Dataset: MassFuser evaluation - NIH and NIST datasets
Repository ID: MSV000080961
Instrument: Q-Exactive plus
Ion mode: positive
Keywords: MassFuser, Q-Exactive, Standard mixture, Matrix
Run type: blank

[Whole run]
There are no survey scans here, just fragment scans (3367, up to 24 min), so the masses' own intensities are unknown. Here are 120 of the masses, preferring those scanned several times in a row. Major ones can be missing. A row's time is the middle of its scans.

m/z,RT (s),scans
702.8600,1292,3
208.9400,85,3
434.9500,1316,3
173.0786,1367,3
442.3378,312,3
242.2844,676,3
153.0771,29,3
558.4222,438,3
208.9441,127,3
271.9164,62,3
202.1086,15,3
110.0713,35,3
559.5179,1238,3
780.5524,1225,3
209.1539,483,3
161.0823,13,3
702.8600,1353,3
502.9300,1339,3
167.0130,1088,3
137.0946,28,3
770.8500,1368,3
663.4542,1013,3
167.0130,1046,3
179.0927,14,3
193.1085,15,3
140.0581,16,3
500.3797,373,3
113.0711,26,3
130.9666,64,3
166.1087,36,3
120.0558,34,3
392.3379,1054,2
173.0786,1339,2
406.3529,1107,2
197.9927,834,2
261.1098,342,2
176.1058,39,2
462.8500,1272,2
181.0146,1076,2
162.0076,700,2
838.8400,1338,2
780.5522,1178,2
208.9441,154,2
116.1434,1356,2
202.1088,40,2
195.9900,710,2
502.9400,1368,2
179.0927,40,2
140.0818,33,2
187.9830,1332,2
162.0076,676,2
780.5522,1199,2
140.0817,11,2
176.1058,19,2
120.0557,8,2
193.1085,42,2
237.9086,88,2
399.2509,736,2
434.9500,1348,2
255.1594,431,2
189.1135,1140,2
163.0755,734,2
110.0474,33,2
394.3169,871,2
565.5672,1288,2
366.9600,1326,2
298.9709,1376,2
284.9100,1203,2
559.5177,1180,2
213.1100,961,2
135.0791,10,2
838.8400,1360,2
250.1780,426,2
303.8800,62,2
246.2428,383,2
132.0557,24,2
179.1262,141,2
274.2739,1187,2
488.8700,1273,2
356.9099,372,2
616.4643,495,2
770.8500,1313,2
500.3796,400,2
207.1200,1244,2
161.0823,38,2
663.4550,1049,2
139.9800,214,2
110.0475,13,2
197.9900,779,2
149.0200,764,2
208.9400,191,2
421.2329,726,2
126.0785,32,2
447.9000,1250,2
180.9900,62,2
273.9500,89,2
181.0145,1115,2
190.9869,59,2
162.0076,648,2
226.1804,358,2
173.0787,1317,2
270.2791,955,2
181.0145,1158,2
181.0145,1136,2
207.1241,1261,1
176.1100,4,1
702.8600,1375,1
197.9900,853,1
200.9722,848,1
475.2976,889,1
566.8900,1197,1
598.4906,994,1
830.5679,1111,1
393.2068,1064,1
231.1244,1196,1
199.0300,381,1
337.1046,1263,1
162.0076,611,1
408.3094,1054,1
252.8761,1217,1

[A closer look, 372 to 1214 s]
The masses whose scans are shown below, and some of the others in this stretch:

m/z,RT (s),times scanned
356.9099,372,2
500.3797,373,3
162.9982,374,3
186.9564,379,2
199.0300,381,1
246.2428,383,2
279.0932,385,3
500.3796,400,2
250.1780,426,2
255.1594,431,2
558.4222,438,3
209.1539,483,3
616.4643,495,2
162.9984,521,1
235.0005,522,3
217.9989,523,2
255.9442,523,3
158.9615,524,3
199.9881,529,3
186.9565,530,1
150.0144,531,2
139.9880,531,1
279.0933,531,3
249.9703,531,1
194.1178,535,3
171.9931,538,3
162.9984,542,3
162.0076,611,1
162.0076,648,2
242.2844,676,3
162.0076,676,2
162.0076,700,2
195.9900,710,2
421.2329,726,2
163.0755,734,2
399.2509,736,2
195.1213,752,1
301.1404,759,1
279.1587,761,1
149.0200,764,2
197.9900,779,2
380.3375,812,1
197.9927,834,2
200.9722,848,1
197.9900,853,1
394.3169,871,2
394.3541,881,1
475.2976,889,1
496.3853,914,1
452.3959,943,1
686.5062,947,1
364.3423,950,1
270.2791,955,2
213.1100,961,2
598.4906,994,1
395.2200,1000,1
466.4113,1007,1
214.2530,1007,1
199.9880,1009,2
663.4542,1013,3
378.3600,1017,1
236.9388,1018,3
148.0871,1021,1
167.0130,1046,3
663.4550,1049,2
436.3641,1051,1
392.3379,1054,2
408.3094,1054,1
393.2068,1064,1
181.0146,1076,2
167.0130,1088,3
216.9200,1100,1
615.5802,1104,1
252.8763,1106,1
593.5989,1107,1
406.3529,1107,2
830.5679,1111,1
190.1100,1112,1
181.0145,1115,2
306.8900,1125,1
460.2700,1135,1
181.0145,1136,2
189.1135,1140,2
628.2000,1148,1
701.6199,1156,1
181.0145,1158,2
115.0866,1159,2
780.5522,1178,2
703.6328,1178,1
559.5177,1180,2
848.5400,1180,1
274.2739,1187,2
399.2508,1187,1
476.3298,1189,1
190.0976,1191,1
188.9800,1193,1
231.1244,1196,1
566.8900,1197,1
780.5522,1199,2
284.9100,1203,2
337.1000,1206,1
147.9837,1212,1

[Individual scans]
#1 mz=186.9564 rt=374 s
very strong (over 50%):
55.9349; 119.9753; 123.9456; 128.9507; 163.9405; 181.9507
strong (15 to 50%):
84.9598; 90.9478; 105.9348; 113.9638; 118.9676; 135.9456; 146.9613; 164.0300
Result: Likely inorganic or metal-containing ion.

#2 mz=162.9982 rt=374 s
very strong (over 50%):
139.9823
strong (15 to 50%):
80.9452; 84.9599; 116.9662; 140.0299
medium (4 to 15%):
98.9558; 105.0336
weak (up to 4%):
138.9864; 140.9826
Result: Likely inorganic or metal-containing ion.

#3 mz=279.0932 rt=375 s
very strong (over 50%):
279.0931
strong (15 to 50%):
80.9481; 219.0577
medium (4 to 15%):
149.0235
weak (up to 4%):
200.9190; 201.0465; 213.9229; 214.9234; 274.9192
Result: Tentative composition C18H16OP+. A better scan would help confirm this.

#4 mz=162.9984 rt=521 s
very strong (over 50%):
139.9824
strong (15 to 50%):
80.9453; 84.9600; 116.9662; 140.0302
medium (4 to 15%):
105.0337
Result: Likely inorganic or metal-containing ion.

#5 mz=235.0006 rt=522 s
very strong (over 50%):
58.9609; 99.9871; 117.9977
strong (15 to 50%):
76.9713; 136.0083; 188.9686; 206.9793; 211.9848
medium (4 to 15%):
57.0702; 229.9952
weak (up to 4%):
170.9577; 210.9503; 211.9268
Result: Likely inorganic or metal-containing ion.

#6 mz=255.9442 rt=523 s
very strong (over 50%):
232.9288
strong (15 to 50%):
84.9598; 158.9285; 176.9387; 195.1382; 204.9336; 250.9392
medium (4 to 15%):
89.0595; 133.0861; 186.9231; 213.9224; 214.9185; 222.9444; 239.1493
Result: Likely inorganic or metal-containing ion.

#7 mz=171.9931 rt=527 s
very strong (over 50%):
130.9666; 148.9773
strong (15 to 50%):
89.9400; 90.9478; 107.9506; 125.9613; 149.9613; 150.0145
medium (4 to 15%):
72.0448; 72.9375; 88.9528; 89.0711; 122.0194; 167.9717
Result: Likely inorganic or metal-containing ion. A better scan would help confirm this.

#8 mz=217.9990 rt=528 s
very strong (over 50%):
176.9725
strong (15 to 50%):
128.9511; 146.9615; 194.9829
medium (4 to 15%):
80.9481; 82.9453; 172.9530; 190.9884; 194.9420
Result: Likely inorganic or metal-containing ion.

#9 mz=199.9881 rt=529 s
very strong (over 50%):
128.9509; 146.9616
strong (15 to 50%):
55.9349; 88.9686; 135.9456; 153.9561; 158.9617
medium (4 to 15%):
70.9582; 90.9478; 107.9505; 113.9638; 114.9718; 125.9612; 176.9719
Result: Likely inorganic or metal-containing ion.

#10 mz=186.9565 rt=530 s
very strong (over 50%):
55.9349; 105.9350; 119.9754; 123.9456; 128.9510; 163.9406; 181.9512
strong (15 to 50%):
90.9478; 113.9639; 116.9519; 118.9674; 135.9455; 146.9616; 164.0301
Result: Likely inorganic or metal-containing ion.

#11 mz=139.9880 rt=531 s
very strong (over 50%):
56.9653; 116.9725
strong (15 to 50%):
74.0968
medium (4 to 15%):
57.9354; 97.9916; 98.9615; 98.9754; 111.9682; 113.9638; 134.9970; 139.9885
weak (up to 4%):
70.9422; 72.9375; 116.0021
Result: Likely inorganic or metal-containing ion.

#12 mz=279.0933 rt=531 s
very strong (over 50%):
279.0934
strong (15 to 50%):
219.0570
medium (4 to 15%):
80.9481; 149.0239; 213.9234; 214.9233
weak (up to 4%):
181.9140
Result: Tentative composition C18H16OP+. A better scan would help confirm this.

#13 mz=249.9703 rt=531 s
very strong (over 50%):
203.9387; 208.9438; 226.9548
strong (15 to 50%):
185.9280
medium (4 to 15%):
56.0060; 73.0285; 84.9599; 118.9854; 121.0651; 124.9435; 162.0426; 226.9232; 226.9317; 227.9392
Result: Likely inorganic or metal-containing ion.

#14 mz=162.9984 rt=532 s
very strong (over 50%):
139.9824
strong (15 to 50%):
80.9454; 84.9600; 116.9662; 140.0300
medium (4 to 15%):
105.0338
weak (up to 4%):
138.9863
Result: Likely inorganic or metal-containing ion.

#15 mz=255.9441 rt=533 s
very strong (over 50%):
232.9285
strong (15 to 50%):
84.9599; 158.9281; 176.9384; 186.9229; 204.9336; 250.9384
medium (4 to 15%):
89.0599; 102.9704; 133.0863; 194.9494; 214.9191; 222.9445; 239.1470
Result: Likely inorganic or metal-containing ion.

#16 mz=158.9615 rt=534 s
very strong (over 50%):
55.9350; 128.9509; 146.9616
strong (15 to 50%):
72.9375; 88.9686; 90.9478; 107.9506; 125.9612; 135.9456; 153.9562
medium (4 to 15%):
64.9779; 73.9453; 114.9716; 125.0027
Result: Likely salt cluster ion.

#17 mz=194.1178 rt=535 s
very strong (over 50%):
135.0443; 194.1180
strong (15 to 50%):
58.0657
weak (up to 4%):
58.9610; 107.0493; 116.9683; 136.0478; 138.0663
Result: Tentatively (4-carboxyphenyl)methyl-trimethylazanium, C[N+](C)(C)Cc1ccc(C(=O)O)cc1 (C11H16NO2, [M]+).
Annotated peaks:
- 58.0657: C3H8N+ (C8H8O2 lost)
- 107.0493: C7H7O+ (C4H9NO lost)
- 135.0443: C8H7O2+ (C3H9N lost)
- 194.1180: precursor
Chance of each structure for C11H16NO2 [M]+:
- (4-carboxyphenyl)methyl-trimethylazanium, C[N+](C)(C)Cc1ccc(C(=O)O)cc1, p=0.57
- (3-carboxyphenyl)methyl-trimethylazanium, C[N+](C)(C)Cc1cccc(C(=O)O)c1, p=0.06
- other, p=0.37

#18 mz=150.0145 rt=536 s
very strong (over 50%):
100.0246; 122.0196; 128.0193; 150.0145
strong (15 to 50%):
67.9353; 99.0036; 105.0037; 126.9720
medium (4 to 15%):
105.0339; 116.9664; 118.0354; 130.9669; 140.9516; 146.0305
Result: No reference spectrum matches. No formula scored well. Neutral losses: CO to 122.0196.

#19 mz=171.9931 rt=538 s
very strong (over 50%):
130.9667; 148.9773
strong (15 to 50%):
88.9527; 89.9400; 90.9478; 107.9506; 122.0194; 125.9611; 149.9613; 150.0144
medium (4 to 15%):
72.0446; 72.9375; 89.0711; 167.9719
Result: Likely inorganic or metal-containing ion. A better scan would help confirm this.

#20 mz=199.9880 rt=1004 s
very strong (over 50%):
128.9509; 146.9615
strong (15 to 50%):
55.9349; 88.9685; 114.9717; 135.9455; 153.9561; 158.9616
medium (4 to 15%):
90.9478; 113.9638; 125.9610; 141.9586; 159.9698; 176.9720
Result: Likely inorganic or metal-containing ion.

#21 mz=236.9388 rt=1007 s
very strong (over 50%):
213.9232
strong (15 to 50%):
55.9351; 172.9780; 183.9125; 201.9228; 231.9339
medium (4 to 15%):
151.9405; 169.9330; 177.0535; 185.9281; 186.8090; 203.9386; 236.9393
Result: Likely inorganic or metal-containing ion.

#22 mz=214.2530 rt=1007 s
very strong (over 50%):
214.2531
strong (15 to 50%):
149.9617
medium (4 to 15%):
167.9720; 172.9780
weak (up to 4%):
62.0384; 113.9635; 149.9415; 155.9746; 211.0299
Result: Tentative composition C14H32N+.

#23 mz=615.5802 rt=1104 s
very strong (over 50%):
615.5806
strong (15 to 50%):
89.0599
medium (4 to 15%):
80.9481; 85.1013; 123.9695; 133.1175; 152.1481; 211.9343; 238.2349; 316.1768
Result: The ion is C38H76N2NaO2+. This ion alone may not settle the call.

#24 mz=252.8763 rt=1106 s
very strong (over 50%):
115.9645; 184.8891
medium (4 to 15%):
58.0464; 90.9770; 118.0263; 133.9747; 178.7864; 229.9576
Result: Likely inorganic or metal-containing ion.

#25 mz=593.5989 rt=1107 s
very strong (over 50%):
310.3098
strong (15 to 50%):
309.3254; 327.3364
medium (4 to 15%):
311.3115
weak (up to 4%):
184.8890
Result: [M+H]+ of C38H76N2O2; probably CCCCCCCCCCCCCCCCCC(=O)NCCNC(=O)CCCCCCCCCCCCCCCCC or a near isomer. Class: Fatty Acyls.
Annotated peaks:
- 309.3254: C20H41N2+
- 310.3098: C20H40NO+
- 327.3364: C20H43N2O+

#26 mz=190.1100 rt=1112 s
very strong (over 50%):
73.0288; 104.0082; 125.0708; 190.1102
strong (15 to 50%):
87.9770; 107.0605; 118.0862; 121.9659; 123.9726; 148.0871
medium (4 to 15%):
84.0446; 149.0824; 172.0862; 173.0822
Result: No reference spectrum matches. No formula scored well. Neutral losses: NH3 to 173.0822.

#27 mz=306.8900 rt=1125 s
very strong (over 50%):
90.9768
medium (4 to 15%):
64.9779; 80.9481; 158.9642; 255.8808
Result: Likely inorganic or metal-containing ion.

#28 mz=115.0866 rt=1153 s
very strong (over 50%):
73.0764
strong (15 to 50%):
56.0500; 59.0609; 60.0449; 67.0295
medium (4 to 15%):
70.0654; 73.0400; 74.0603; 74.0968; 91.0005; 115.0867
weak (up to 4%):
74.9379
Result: C5H11N2O+; most likely C5H10N2O as [M+H]+. No structure assigned.
Annotated peaks:
- 56.0500: C3H6N+ (C2H5NO lost)
- 59.0609: C2H7N2+ (C3H4O lost)
- 60.0449: C2H6NO+ (C3H5N lost)
- 67.0295: C3H3N2+
- 70.0654: C4H8N+ (CH3NO lost)
- 73.0400: C2H5N2O+ (C3H6 lost)
- 73.0764: C3H9N2+ (C2H2O lost)
- 74.0603: C3H8NO+ (C2H3N lost)
- 115.0867: precursor
Chance of each structure for C5H10N2O [M+H]+:
- N-(1-aminopropylidene)acetamide, CCC(N)=NC(C)=O, p=0.12
- N-ethanimidoyl-N-methylacetamide, CC(=N)N(C)C(C)=O, p=0.05
- other, p=0.83

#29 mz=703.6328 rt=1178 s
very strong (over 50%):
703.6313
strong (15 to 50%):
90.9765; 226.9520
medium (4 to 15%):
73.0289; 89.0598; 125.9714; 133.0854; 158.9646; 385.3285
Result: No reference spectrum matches. No formula scored well.

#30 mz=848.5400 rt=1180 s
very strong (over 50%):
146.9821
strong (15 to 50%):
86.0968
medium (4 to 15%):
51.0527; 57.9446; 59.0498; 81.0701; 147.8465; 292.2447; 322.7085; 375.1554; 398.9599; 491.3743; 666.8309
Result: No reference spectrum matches. No formula scored well.

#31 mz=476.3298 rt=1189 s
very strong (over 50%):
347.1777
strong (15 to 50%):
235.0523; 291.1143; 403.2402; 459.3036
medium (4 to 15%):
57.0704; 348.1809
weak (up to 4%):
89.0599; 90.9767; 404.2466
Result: Tentatively bis(2,4-ditert-butylphenyl) hydrogen phosphite, CC(C)(C)c1ccc(OP(O)Oc2ccc(C(C)(C)C)cc2C(C)(C)C)c(C(C)(C)C)c1 (C28H43O3P, [M+NH4]+). Class: Benzene and substituted derivatives.
Annotated peaks:
- 57.0704: C4H9+
- 291.1143: C16H20O3P+ (C12H27N lost)
- 347.1777: C20H28O3P+ (C8H19N lost)
- 403.2402: C24H36O3P+ (C4H11N lost)
- 459.3036: C28H44O3P+ (NH3 lost)
Chance of each structure for C28H43O3P [M+NH4]+:
- bis(2,4-ditert-butylphenyl) hydrogen phosphite, CC(C)(C)c1ccc(OP(O)Oc2ccc(C(C)(C)C)cc2C(C)(C)C)c(C(C)(C)C)c1, p=0.58
- other, p=0.42

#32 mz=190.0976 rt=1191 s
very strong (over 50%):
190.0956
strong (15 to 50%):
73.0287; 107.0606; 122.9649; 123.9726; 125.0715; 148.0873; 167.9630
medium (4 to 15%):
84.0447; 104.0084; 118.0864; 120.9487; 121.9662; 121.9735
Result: The ion is C10H12N3O+. A better scan would help confirm this.

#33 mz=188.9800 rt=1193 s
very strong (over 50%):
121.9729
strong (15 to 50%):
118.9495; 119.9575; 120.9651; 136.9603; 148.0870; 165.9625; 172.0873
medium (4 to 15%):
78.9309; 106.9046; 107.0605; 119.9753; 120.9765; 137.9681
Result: Likely inorganic or metal-containing ion.

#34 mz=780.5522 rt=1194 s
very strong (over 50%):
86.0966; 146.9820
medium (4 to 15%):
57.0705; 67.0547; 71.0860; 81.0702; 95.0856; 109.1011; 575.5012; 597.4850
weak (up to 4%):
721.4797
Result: C42H80NNaO8P+; most likely C42H80NO8P as [M+Na]+. No structure assigned. Class: Glycerophospholipids.
Annotated peaks:
- 57.0705: C4H9+
- 67.0547: C5H7+
- 71.0860: C5H11+
- 81.0702: C6H9+
- 86.0966: C5H12N+
- 95.0856: C7H11+
- 109.1011: C8H13+
- 146.9820: C2H5NaO4P+

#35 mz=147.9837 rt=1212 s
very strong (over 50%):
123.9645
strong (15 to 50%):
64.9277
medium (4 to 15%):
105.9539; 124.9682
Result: Likely inorganic or metal-containing ion.

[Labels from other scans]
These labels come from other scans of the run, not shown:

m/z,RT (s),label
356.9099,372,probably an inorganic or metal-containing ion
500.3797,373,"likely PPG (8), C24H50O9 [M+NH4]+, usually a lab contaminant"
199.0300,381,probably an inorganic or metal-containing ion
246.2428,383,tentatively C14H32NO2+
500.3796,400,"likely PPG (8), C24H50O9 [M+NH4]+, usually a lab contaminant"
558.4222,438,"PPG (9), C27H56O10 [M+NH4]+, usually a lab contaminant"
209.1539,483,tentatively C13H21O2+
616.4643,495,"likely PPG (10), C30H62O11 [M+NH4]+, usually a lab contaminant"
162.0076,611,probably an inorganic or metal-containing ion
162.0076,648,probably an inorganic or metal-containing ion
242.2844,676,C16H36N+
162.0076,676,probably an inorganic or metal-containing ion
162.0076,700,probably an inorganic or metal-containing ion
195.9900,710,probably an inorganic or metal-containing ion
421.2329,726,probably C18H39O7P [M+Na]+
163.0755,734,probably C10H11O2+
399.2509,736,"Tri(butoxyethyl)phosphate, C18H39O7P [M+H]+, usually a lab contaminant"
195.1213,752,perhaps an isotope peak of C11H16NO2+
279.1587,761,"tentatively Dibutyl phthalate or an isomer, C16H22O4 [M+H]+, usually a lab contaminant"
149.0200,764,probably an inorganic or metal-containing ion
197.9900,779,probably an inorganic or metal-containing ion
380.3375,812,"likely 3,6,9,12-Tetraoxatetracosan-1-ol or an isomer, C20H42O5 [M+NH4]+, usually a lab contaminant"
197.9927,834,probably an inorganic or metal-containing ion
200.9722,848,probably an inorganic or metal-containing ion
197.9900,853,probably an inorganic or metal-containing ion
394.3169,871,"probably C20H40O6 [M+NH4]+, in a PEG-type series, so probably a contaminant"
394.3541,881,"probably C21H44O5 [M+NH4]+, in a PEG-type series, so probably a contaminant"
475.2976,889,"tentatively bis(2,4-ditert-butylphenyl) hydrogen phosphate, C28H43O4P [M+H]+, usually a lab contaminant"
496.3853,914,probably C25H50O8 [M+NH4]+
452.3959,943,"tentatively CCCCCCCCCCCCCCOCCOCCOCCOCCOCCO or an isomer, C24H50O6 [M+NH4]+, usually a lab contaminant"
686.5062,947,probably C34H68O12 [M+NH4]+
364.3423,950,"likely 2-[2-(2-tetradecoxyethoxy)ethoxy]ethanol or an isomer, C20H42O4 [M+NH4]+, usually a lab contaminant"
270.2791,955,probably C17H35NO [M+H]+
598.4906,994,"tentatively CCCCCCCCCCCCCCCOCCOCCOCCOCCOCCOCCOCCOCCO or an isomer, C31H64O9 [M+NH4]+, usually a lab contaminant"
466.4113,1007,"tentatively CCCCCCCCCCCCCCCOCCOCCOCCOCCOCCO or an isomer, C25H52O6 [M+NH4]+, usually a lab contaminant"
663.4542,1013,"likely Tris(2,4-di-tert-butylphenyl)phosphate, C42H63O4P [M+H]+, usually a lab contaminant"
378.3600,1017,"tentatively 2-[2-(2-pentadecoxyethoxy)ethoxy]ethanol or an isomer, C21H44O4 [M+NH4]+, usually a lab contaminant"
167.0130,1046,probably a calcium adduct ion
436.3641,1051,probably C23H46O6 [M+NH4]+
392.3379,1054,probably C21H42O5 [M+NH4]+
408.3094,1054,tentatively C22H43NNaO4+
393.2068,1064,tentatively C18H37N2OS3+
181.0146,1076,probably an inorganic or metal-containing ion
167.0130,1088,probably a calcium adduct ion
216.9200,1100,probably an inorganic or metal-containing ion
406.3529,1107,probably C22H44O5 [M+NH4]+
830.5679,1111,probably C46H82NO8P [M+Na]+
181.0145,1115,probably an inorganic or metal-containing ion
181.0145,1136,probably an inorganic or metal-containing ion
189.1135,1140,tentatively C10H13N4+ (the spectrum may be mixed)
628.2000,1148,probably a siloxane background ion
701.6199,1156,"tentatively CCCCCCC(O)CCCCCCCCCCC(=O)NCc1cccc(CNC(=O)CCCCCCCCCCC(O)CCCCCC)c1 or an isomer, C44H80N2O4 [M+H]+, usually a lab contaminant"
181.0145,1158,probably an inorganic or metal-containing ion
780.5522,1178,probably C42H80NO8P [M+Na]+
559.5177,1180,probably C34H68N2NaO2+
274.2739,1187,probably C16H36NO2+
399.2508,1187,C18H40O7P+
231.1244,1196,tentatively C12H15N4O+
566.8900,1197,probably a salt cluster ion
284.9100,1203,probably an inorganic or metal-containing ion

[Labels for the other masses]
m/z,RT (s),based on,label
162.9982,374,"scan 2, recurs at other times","probably an inorganic or metal-containing ion (perhaps background, or a peak's tail)"
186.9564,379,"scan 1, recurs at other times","probably an inorganic or metal-containing ion (perhaps background, or a peak's tail)"
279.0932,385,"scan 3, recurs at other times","tentatively C18H16OP+ (perhaps background, or a peak's tail)"
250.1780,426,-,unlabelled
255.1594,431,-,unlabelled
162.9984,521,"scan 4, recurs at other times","probably an inorganic or metal-containing ion (perhaps background, or a peak's tail)"
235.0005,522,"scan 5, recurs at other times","probably an inorganic or metal-containing ion (perhaps background, or a peak's tail)"
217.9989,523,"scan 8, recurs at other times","probably an inorganic or metal-containing ion (perhaps background, or a peak's tail)"
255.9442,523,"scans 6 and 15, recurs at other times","probably an inorganic or metal-containing ion (perhaps background, or a peak's tail)"
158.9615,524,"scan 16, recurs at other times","probably a salt cluster ion (perhaps background, or a peak's tail)"
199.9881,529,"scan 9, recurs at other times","probably an inorganic or metal-containing ion (perhaps background, or a peak's tail)"
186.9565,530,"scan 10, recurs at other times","probably an inorganic or metal-containing ion (perhaps background, or a peak's tail)"
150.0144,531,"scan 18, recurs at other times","unlabelled (perhaps background, or a peak's tail)"
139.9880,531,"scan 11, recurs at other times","probably an inorganic or metal-containing ion (perhaps background, or a peak's tail)"
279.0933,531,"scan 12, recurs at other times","tentatively C18H16OP+ (perhaps background, or a peak's tail)"
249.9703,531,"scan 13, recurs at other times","probably an inorganic or metal-containing ion (perhaps background, or a peak's tail)"
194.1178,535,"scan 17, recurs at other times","tentatively (4-carboxyphenyl)methyl-trimethylazanium, C11H16NO2 [M]+, usually a lab contaminant (perhaps background, or a peak's tail)"
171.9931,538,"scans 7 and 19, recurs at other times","probably an inorganic or metal-containing ion (perhaps background, or a peak's tail)"
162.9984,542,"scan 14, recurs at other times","probably an inorganic or metal-containing ion (perhaps background, or a peak's tail)"
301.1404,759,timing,"probably [M+Na]+ of the molecule that gives 279.1587 (tentatively Dibutyl phthalate or an isomer), usually a lab contaminant"
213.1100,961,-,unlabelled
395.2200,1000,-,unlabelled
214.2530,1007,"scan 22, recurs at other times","tentatively C14H32N+ (perhaps background, or a peak's tail)"
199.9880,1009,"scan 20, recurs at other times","probably an inorganic or metal-containing ion (perhaps background, or a peak's tail)"
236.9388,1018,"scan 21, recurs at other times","probably an inorganic or metal-containing ion (perhaps background, or a peak's tail)"
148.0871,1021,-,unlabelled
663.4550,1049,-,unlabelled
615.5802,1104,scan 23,probably C38H76N2NaO2+
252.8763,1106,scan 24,probably an inorganic or metal-containing ion
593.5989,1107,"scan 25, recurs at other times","likely CCCCCCCCCCCCCCCCCC(=O)NCCNC(=O)CCCCCCCCCCCCCCCCC or an isomer, C38H76N2O2 [M+H]+, usually a lab contaminant (perhaps background, or a peak's tail)"
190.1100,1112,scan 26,unlabelled
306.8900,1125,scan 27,probably an inorganic or metal-containing ion
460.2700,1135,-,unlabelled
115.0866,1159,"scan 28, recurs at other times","probably C5H10N2O [M+H]+ (perhaps background, or a peak's tail)"
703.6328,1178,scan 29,unlabelled
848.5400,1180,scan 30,unlabelled
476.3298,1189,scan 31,"tentatively bis(2,4-ditert-butylphenyl) hydrogen phosphite, C28H43O3P [M+NH4]+, usually a lab contaminant"
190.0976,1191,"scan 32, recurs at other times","probably C10H12N3O+ (perhaps background, or a peak's tail)"
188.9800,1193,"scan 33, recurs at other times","probably an inorganic or metal-containing ion (perhaps background, or a peak's tail)"
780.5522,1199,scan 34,probably C42H80NO8P [M+Na]+
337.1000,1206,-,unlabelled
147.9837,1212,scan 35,probably an inorganic or metal-containing ion

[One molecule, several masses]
- At 761 s, 2 masses probably come from one molecule, tentatively Dibutyl phthalate or an isomer (C16H22O4), usually a lab contaminant: 279.1587 [M+H]+ and 301.1404 [M+Na]+.